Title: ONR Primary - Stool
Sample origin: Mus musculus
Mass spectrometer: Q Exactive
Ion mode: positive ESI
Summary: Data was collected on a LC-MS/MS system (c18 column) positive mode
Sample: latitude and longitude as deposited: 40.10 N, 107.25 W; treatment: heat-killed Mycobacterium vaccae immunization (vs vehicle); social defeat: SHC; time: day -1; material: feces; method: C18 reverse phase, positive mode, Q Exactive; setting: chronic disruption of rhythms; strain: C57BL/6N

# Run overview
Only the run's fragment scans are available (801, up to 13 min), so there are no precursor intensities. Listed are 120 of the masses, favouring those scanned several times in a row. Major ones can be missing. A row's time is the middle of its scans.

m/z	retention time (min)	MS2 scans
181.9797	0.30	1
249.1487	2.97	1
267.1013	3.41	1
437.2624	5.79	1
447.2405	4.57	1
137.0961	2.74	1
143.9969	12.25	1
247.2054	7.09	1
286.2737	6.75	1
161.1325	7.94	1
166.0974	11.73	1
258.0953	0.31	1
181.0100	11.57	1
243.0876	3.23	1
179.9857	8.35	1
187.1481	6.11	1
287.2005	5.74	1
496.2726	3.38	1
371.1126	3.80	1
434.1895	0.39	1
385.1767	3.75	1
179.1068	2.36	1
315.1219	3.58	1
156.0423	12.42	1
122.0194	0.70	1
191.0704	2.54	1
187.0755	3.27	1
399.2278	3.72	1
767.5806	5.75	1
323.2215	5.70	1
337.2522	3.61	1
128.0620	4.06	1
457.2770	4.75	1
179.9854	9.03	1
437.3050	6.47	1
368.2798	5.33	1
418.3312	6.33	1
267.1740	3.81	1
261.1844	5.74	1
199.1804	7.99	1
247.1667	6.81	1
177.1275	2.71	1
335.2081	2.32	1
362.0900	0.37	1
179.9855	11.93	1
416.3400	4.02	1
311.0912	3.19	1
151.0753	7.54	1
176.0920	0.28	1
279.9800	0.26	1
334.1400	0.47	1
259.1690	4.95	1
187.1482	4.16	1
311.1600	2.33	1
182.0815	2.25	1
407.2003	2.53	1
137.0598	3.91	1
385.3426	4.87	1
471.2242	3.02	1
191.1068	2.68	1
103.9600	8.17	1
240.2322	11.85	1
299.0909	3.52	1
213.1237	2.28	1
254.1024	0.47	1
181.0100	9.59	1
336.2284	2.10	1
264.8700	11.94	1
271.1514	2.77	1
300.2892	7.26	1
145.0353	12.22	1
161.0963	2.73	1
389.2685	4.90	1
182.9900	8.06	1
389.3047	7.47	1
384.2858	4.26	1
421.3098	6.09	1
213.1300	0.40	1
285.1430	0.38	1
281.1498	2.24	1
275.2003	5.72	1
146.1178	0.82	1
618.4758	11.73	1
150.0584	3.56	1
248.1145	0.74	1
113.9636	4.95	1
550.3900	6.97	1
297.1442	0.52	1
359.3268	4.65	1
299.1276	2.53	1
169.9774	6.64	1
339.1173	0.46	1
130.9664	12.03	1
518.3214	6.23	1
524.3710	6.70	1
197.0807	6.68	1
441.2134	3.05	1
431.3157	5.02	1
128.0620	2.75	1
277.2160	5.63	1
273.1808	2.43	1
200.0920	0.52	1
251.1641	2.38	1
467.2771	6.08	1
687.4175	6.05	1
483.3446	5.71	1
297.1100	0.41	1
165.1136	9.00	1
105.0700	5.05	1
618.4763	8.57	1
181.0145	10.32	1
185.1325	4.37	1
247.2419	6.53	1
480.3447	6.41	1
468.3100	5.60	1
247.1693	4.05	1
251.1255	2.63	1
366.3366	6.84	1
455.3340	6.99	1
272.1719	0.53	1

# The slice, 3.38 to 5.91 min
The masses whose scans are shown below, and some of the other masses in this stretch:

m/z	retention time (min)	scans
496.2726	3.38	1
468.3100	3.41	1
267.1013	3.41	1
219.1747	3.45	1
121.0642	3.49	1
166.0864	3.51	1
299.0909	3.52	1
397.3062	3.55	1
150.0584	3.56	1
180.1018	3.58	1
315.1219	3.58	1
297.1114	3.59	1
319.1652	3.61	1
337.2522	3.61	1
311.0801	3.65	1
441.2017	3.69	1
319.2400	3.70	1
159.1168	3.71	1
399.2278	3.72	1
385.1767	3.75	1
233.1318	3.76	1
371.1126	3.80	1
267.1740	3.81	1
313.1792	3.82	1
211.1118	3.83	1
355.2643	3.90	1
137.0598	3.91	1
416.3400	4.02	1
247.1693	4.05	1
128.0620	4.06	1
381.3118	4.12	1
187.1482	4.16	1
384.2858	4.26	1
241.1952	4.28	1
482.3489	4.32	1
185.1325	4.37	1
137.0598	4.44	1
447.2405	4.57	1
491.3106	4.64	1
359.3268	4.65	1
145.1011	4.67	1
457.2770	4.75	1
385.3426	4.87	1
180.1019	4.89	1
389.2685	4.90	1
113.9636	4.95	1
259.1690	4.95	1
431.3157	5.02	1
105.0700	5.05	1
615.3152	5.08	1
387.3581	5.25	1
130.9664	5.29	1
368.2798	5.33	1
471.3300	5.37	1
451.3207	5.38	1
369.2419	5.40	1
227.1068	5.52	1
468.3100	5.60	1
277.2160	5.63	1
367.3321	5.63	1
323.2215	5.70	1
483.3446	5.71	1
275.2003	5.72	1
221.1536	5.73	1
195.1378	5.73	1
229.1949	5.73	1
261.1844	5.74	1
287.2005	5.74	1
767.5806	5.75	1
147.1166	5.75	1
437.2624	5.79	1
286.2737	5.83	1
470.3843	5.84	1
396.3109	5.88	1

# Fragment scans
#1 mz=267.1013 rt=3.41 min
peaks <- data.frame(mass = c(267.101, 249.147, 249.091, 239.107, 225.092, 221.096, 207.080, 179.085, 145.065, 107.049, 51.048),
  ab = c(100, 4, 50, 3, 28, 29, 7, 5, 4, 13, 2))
The ion is C17H15O3+. (p = 1.00).
Annotated peaks:
- 107.049 C7H7O+
- 145.065 C10H9O+
- 179.085 C14H11+ (loss of C3H4O3)
- 207.080 C15H11O+ (loss of C2H4O2)
- 221.096 C16H13O+ (loss of CH2O2)
- 225.092 C15H13O2+ (loss of C2H2O)
- 239.107 C16H15O2+ (loss of CO)
- 249.091 C17H13O2+ (loss of H2O)
- 267.101 precursor

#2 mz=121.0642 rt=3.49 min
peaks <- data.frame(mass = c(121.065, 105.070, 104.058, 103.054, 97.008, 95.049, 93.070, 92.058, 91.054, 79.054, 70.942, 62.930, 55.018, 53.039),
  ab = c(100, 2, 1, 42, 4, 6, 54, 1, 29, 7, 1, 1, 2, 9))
The ion is C8H9O+. (p = 1.00). Likely class: Benzene and substituted derivatives.
Annotated peaks:
- 53.039 C4H5+ (loss of C4H4O)
- 79.054 C6H7+ (loss of C2H2O)
- 91.054 C7H7+ (loss of CH2O)
- 93.070 C7H9+ (loss of CO)
- 95.049 C6H7O+ (loss of C2H2)
- 103.054 C8H7+ (loss of H2O)
- 121.065 precursor

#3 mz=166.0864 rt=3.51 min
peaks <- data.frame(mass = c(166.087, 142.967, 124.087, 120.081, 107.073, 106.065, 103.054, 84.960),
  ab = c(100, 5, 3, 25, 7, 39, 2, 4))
Ion C9H12NO2+, likely [M+H]+ of C9H11NO2; structure open. (p = 0.98).
Annotated peaks:
- 103.054 C8H7+ (loss of CH5NO2)
- 106.065 C7H8N+ (loss of C2H4O2)
- 107.073 C7H9N+•
- 120.081 C8H10N+ (loss of CH2O2)
- 166.087 precursor
Ranked candidates for C9H11NO2 [M+H]+:
- 3-(3-aminophenyl)propanoic acid, Nc1cccc(CCC(=O)O)c1: 23%
- 3-(4-Aminophenyl)propionic acid, Nc1ccc(CCC(=O)O)cc1: 4%
- other: 73%

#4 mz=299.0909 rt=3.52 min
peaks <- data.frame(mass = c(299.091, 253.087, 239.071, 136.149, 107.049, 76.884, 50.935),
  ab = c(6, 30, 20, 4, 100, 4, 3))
The ion is C17H15O5+. (p = 1.00).
Annotated peaks:
- 107.049 C7H7O+
- 239.071 C15H11O3+ (loss of C2H4O2)
- 253.087 C16H13O3+ (loss of CH2O2)
- 299.091 precursor

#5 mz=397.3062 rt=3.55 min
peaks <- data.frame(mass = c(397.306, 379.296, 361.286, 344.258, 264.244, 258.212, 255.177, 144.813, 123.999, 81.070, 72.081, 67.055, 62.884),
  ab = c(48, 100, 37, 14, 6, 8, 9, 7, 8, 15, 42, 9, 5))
Ion C22H41N2O4+, likely [M+H]+ of C22H40N2O4; structure open. (p = 0.87). Likely class: Fatty Acyls.
Annotated peaks:
- 67.055 C5H7+
- 72.081 C4H10N+
- 81.070 C6H9+
- 344.258 C22H34NO2+ (loss of 2 H2O + NH3)
- 361.286 C22H37N2O2+ (loss of 2 H2O)
- 379.296 C22H39N2O3+ (loss of H2O)
- 397.306 precursor
Ranked candidates for C22H40N2O4 [M+H]+:
- CCCCCC(O)C=CC1C(O)CC(=O)C1CCCCC(=O)NCCCCN (in silico): 13%
- other: 87%

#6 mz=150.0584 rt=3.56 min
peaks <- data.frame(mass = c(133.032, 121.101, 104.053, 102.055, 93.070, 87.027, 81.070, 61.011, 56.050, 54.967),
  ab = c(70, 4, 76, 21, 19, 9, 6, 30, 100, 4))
[M+H]+ of Methionine (C5H11NO2S); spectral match. O=C(O)C(N)CCSC.
Annotated peaks:
- 56.050 C3H6N+ (loss of C2H6O2S)
- 61.011 C2H5S+ (loss of C3H7NO2)
- 87.027 C4H7S+ (loss of CH5NO2)
- 102.055 C4H8NO2+ (loss of CH4S)
- 104.053 C4H10NS+ (loss of CH2O2)
- 133.032 C5H9O2S+ (loss of NH3)

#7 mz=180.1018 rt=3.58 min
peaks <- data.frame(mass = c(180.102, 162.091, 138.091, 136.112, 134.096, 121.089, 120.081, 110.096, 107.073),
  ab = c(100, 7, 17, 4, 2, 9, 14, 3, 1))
The ion is C10H14NO2+. (p = 0.99).
Annotated peaks:
- 110.096 C7H12N+ (loss of C3H2O2)
- 120.081 C8H10N+ (loss of C2H4O2)
- 121.089 C8H11N+•
- 134.096 C9H12N+ (loss of CH2O2)
- 136.112 C9H14N+ (loss of CO2)
- 138.091 C8H12NO+ (loss of C2H2O)
- 162.091 C10H12NO+ (loss of H2O)
- 180.102 precursor

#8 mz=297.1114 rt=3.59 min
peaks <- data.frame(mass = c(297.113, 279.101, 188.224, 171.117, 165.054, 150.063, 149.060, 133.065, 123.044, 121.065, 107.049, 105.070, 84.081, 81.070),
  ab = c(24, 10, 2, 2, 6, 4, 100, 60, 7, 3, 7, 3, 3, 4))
The ion is C18H17O4+. (p = 1.00).
Annotated peaks:
- 107.049 C7H7O+
- 123.044 C7H7O2+
- 133.065 C9H9O+
- 149.060 C9H9O2+
- 165.054 C9H9O3+
- 279.101 C18H15O3+ (loss of H2O)
- 297.113 precursor

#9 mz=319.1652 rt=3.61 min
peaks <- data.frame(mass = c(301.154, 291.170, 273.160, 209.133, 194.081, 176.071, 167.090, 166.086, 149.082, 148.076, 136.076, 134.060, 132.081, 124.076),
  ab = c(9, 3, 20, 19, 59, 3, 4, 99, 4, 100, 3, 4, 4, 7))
Ion C17H23N2O4+, likely [M+H]+ of C17H22N2O4; structure open. (p = 0.86).
Annotated peaks:
- 124.076 C7H10NO+
- 134.060 C8H8NO+
- 148.076 C9H10NO+
- 166.086 C9H12NO2+
- 194.081 C10H12NO3+
- 209.133 C16H17+
- 273.160 C16H21N2O2+ (loss of CH2O2)
- 301.154 C17H21N2O3+ (loss of H2O)

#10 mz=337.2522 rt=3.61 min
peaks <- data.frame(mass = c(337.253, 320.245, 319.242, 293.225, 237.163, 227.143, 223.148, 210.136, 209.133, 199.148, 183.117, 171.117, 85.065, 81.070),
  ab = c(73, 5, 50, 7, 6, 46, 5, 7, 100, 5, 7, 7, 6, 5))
Ion formula probably C24H33O+. (p = 0.84).
Annotated peaks:
- 81.070 C6H9+
- 85.065 C5H9O+
- 171.117 C13H15+
- 183.117 C14H15+
- 199.148 C15H19+
- 209.133 C16H17+
- 223.148 C17H19+
- 227.143 C16H19O+
- 237.163 C18H21+
- 319.242 C24H31+ (loss of H2O)
- 337.253 precursor

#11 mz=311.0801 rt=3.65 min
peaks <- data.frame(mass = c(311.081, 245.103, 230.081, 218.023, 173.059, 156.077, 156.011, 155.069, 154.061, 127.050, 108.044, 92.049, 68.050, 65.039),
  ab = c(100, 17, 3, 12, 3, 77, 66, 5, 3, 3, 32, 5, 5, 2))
Neutral formula C12H14N4O4S ([M+H]+); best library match Sulfadimethoxine, SMILES O=S(=O)(Nc1cc(OC)nc(OC)n1)c1ccc(N)cc1.
Annotated peaks:
- 65.039 C5H5+
- 92.049 C6H6N+ from *c1ccc(N)cc1
- 108.044 C6H6NO+
- 127.050 C5H7N2O2+
- 154.061 C6H8N3O2+ from *Nc1cc(OC)nc(OC)n1
- 156.011 C6H6NO2S+ from *S(=O)(=O)c1ccc(N)cc1
- 156.077 C6H10N3O2+ from *Nc1cc(OC)nc(OC)n1
- 218.023 C6H8N3O4S+ from *S(=O)(=O)Nc1cc(OC)nc(OC)n1
- 245.103 C12H13N4O2+ (loss of H2O2S)
- 311.081 precursor

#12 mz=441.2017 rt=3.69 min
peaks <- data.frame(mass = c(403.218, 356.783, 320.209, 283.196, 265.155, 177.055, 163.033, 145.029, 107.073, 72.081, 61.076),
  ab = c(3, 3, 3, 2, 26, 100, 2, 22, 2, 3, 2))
Diferuloyl putrescine, COc1cc(C=CC(=O)NCCCCNC(=O)C=Cc2ccc(O)c(OC)c2)ccc1O; C24H28N2O6, [M+H]+. No standard was run. (p = 0.93).
Annotated peaks:
- 145.029 C9H5O2+
- 177.055 C10H9O3+ feruloyl acylium
- 265.155 C14H21N2O3+ from *NCCCCNC(=O)C=Cc1ccc(O)c(OC)c1
Ranked candidates for C24H28N2O6 [M+H]+:
- Diferuloyl putrescine, COc1cc(C=CC(=O)NCCCCNC(=O)C=Cc2ccc(O)c(OC)c2)ccc1O: 93%
- other: 7%

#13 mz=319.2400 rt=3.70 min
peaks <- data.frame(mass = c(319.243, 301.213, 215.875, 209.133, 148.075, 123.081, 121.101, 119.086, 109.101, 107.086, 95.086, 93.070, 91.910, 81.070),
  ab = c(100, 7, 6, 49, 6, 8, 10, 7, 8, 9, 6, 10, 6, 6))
Small ions: 123.081 C8H11O+, 121.101 C9H13+, 119.086 C9H11+, 109.101 C8H13+, 107.086 C8H11+, 95.086 C7H11+, 93.070 C7H9+, 81.070 C6H9+. No confident formula. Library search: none.

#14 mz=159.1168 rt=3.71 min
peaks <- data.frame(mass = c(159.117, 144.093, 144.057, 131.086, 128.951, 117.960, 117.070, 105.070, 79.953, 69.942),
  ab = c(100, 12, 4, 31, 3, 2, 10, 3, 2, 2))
The ion is C12H15+. (p = 1.00).
Annotated peaks:
- 105.070 C8H9+ (loss of C4H6)
- 117.070 C9H9+ (loss of C3H6)
- 131.086 C10H11+ (loss of C2H4)
- 144.093 C11H12+•
- 159.117 precursor

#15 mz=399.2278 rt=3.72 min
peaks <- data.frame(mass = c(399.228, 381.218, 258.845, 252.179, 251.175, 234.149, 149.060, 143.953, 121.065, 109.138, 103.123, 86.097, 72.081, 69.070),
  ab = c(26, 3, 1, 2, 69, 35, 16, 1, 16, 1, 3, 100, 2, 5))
Ion C23H31N2O4+, likely [M+H]+ of C23H30N2O4; structure open. (p = 0.99).
Annotated peaks:
- 69.070 C5H9+
- 86.097 C5H12N+
- 121.065 C8H9O+
- 149.060 C9H9O2+
- 234.149 C14H20NO2+
- 251.175 C14H23N2O2+
- 399.228 precursor

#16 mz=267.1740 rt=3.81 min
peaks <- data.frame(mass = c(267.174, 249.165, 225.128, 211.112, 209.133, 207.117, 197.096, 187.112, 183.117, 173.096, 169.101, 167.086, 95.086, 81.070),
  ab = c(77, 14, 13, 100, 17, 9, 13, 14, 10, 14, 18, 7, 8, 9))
The ion is C19H23O+. (p = 0.99).
Annotated peaks:
- 81.070 C6H9+
- 95.086 C7H11+
- 167.086 C13H11+
- 169.101 C13H13+ (loss of C6H10O)
- 173.096 C12H13O+ (loss of C7H10)
- 183.117 C14H15+ (loss of C5H8O)
- 187.112 C13H15O+ (loss of C6H8)
- 197.096 C14H13O+ (loss of C5H10)
- 207.117 C16H15+ (loss of C3H8O)
- 209.133 C16H17+ (loss of C3H6O)
- 211.112 C15H15O+ (loss of C4H8)
- 225.128 C16H17O+ (loss of C3H6)
- 249.165 C19H21+ (loss of H2O)
- 267.174 precursor

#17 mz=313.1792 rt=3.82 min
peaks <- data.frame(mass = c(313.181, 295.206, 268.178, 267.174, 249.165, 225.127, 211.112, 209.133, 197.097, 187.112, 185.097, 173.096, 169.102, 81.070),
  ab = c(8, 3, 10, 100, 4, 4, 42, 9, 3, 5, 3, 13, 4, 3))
The ion is C20H25O3+. (p = 1.00).
Annotated peaks:
- 169.102 C13H13+
- 173.096 C12H13O+
- 187.112 C13H15O+
- 209.133 C16H17+
- 211.112 C15H15O+
- 249.165 C19H21+ (loss of CH2O2 + H2O)
- 267.174 C19H23O+ (loss of CH2O2)
- 313.181 precursor

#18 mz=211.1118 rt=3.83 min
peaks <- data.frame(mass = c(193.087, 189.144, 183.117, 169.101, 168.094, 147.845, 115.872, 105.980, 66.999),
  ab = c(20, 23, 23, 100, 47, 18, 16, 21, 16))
The ion is C15H15O+. (p = 0.90).
Annotated peaks:
- 168.094 C13H12+•
- 169.101 C13H13+ (loss of C2H2O)
- 183.117 C14H15+ (loss of CO)
Ranked candidates for C15H14O [M+H]+:
- 7-methyl-3,4-dihydro-1H-anthracen-2-one, Cc1ccc2cc3c(cc2c1)CC(=O)CC3: 11%
- 6-methyl-3,4-dihydro-1H-anthracen-2-one, Cc1ccc2cc3c(cc2c1)CCC(=O)C3: 9%
- 9-methyl-3,4-dihydro-1H-anthracen-2-one, Cc1c2c(cc3ccccc13)CCC(=O)C2: 8%
- other: 72%

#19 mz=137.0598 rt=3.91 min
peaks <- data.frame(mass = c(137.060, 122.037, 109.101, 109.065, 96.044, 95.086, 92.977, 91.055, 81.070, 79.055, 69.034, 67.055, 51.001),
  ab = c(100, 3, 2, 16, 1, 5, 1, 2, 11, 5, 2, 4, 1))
The ion is C8H9O2+. (p = 1.00).
Annotated peaks:
- 67.055 C5H7+ (loss of C3H2O2)
- 69.034 C4H5O+ (loss of C4H4O)
- 79.055 C6H7+ (loss of C2H2O2)
- 81.070 C6H9+ (loss of C2O2)
- 91.055 C7H7+ (loss of CH2O2)
- 109.065 C7H9O+ (loss of CO)
- 122.037 C7H6O2+•
- 137.060 precursor

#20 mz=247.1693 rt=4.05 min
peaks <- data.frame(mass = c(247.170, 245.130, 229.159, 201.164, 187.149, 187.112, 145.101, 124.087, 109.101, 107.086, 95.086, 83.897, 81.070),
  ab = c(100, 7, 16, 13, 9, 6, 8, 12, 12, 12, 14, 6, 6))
The ion is C16H23O2+. (p = 1.00).
Annotated peaks:
- 81.070 C6H9+
- 95.086 C7H11+
- 107.086 C8H11+
- 109.101 C8H13+
- 145.101 C11H13+
- 187.112 C13H15O+ (loss of C3H8O)
- 187.149 C14H19+ (loss of C2H4O2)
- 201.164 C15H21+ (loss of CH2O2)
- 229.159 C16H21O+ (loss of H2O)
- 247.170 precursor

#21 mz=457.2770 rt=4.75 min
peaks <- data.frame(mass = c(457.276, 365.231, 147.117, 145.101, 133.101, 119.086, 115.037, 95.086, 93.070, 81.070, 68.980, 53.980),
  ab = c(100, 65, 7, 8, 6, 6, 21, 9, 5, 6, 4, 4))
Small ions: 147.117 C11H15+, 145.101 C11H13+, 133.101 C10H13+, 119.086 C9H11+, 95.086 C7H11+, 93.070 C7H9+, 81.070 C6H9+. Formula candidates: C22H42NaO8+ 0.49. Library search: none.

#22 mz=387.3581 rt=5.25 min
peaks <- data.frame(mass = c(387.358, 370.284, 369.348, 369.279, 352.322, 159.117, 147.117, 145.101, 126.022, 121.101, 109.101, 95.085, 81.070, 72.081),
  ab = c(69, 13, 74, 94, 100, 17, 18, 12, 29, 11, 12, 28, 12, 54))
Ion C22H47N2O3+, likely [M+H]+ of C22H46N2O3; structure open. (p = 0.79).
Annotated peaks:
- 72.081 C4H10N+
- 81.070 C6H9+
- 95.085 C7H11+
- 109.101 C8H13+
- 121.101 C9H13+
- 145.101 C11H13+
- 147.117 C11H15+
- 159.117 C12H15+
- 352.322 C22H42NO2+ (loss of H2O + NH3)
- 369.348 C22H45N2O2+ (loss of H2O)
- 387.358 precursor

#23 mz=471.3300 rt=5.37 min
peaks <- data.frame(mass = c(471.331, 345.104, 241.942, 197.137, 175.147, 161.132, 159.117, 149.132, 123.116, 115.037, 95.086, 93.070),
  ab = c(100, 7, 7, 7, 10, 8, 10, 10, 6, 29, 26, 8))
Small ions: 161.132 C12H17+, 159.117 C12H15+, 149.132 C11H17+, 123.116 C9H15+, 95.086 C7H11+, 93.070 C7H9+. No confident formula. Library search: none.

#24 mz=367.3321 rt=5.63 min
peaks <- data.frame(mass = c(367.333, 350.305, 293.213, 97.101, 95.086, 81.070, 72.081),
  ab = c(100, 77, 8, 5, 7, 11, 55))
Tentatively the lipid FA 18:2;O amide of putrescine (C22H42N2O2, [M+H]+). (p = 0.69).
Annotated peaks:
- 72.081 C4H10N+
- 81.070 C6H9+
- 95.086 C7H11+
- 97.101 C7H13+
- 350.305 C22H40NO2+ (loss of NH3)
- 367.333 precursor

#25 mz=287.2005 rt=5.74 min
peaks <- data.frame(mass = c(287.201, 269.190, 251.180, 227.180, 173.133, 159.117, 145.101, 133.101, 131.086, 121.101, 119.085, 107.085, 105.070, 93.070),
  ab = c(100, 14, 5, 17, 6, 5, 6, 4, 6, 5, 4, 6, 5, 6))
The ion is C19H27O2+. Possibly formed in the source. (p = 1.00).
Annotated peaks:
- 93.070 C7H9+
- 105.070 C8H9+
- 107.085 C8H11+
- 119.085 C9H11+
- 121.101 C9H13+
- 131.086 C10H11+
- 133.101 C10H13+
- 145.101 C11H13+
- 159.117 C12H15+
- 173.133 C13H17+
- 227.180 C17H23+ (loss of C2H4O2)
- 251.180 C19H23+ (loss of 2 H2O)
- 269.190 C19H25O+ (loss of H2O)
- 287.201 precursor

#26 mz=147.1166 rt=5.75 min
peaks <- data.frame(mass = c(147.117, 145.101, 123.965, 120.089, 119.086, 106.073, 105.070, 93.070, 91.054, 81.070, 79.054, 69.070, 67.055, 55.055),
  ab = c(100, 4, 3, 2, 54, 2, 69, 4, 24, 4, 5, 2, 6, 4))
The ion is C11H15+. (p = 1.00).
Annotated peaks:
- 55.055 C4H7+ (loss of C7H8)
- 67.055 C5H7+ (loss of C6H8)
- 79.054 C6H7+ (loss of C5H8)
- 81.070 C6H9+ (loss of C5H6)
- 91.054 C7H7+ (loss of C4H8)
- 93.070 C7H9+ (loss of C4H6)
- 105.070 C8H9+ (loss of C3H6)
- 119.086 C9H11+ (loss of C2H4)
- 147.117 precursor

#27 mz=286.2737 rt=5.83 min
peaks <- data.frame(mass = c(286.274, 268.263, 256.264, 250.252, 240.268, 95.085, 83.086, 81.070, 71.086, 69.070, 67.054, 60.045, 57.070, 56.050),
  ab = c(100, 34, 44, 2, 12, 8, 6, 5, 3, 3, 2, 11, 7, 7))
The ion is C17H36NO2+. (p = 1.00). Likely class: Organooxygen compounds.
Annotated peaks:
- 56.050 C3H6N+
- 57.070 C4H9+
- 60.045 C2H6NO+
- 67.054 C5H7+
- 69.070 C5H9+
- 71.086 C5H11+
- 81.070 C6H9+
- 83.086 C6H11+
- 95.085 C7H11+
- 240.268 C16H34N+ (loss of CH2O2)
- 250.252 C17H32N+ (loss of 2 H2O)
- 256.264 C16H34NO+ (loss of CH2O)
- 268.263 C17H34NO+ (loss of H2O)
- 286.274 precursor

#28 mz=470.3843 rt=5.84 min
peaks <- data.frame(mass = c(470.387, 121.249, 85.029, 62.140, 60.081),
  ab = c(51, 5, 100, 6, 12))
The ion is C27H52NO5+. (p = 0.96).
Annotated peaks:
- 60.081 C3H10N+
- 85.029 C4H5O2+
- 470.387 precursor

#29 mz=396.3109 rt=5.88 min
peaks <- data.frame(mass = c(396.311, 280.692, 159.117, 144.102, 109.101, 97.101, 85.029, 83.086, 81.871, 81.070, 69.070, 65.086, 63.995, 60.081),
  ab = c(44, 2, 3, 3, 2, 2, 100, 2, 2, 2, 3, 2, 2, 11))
The ion is C23H42NO4+. (p = 1.00).
Annotated peaks:
- 60.081 C3H10N+
- 85.029 C4H5O2+
- 396.311 precursor

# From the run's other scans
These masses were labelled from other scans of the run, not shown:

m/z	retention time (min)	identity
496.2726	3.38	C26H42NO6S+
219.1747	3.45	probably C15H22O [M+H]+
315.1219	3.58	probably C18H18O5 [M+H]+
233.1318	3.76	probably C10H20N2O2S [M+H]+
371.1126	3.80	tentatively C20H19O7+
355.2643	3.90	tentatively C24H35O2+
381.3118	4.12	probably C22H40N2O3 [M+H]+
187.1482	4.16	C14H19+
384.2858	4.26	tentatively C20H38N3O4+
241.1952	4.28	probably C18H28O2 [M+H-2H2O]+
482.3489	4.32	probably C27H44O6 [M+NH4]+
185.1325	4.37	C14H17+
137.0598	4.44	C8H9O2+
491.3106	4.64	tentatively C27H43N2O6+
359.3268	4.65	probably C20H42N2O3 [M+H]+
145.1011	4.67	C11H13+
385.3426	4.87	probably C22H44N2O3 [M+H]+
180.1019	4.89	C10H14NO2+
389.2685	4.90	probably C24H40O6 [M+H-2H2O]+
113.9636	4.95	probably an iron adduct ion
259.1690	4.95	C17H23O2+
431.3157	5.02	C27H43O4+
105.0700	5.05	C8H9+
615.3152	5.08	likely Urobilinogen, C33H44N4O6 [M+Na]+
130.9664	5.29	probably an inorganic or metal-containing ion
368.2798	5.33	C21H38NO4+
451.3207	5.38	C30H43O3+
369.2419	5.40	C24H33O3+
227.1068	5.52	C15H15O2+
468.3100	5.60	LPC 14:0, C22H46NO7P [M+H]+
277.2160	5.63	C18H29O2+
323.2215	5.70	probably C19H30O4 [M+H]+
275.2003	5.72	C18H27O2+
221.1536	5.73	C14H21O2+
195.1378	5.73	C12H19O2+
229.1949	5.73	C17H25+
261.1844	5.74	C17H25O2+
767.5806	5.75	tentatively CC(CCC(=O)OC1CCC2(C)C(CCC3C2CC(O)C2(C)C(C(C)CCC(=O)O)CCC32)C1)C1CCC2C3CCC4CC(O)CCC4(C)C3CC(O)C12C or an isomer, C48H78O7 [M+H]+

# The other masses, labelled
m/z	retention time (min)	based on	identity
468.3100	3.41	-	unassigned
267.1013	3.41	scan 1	C17H15O3+
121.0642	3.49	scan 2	C8H9O+
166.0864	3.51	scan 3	probably C9H11NO2 [M+H]+
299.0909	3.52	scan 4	C17H15O5+
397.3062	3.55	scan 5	probably C22H40N2O4 [M+H]+
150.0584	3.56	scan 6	putatively Methionine, C5H11NO2S [M+H]+
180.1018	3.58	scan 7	C10H14NO2+
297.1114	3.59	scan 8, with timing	probably [M+H-H2O]+ of the molecule that gives 315.1219 (C18H18O5)
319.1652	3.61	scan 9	probably C17H22N2O4 [M+H]+
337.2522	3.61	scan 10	tentatively C24H33O+
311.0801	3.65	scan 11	putatively Sulfadimethoxine, C12H14N4O4S [M+H]+, often an added standard
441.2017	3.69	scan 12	Diferuloyl putrescine, C24H28N2O6 [M+H]+
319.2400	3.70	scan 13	unassigned
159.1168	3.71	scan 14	C12H15+
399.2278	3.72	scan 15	probably C23H30N2O4 [M+H]+
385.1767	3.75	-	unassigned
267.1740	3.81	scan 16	C19H23O+
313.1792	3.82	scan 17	C20H25O3+
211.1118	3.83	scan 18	C15H15O+
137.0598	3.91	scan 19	C8H9O2+
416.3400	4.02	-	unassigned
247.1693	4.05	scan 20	C16H23O2+
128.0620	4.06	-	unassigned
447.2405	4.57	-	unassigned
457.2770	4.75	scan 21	unassigned
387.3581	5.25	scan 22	probably C22H46N2O3 [M+H]+
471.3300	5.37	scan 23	unassigned
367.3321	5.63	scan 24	tentatively FA 18:2;O amide of putrescine, C22H42N2O2 [M+H]+
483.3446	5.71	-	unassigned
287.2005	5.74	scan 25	C19H27O2+
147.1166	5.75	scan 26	C11H15+
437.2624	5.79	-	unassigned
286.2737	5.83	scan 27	C17H36NO2+
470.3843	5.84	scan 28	C27H52NO5+
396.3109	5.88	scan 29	C23H42NO4+

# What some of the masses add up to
- At 3.58 min, 2 masses probably come from one molecule, C18H18O5: 315.1219 [M+H]+ and 297.1114 [M+H-H2O]+.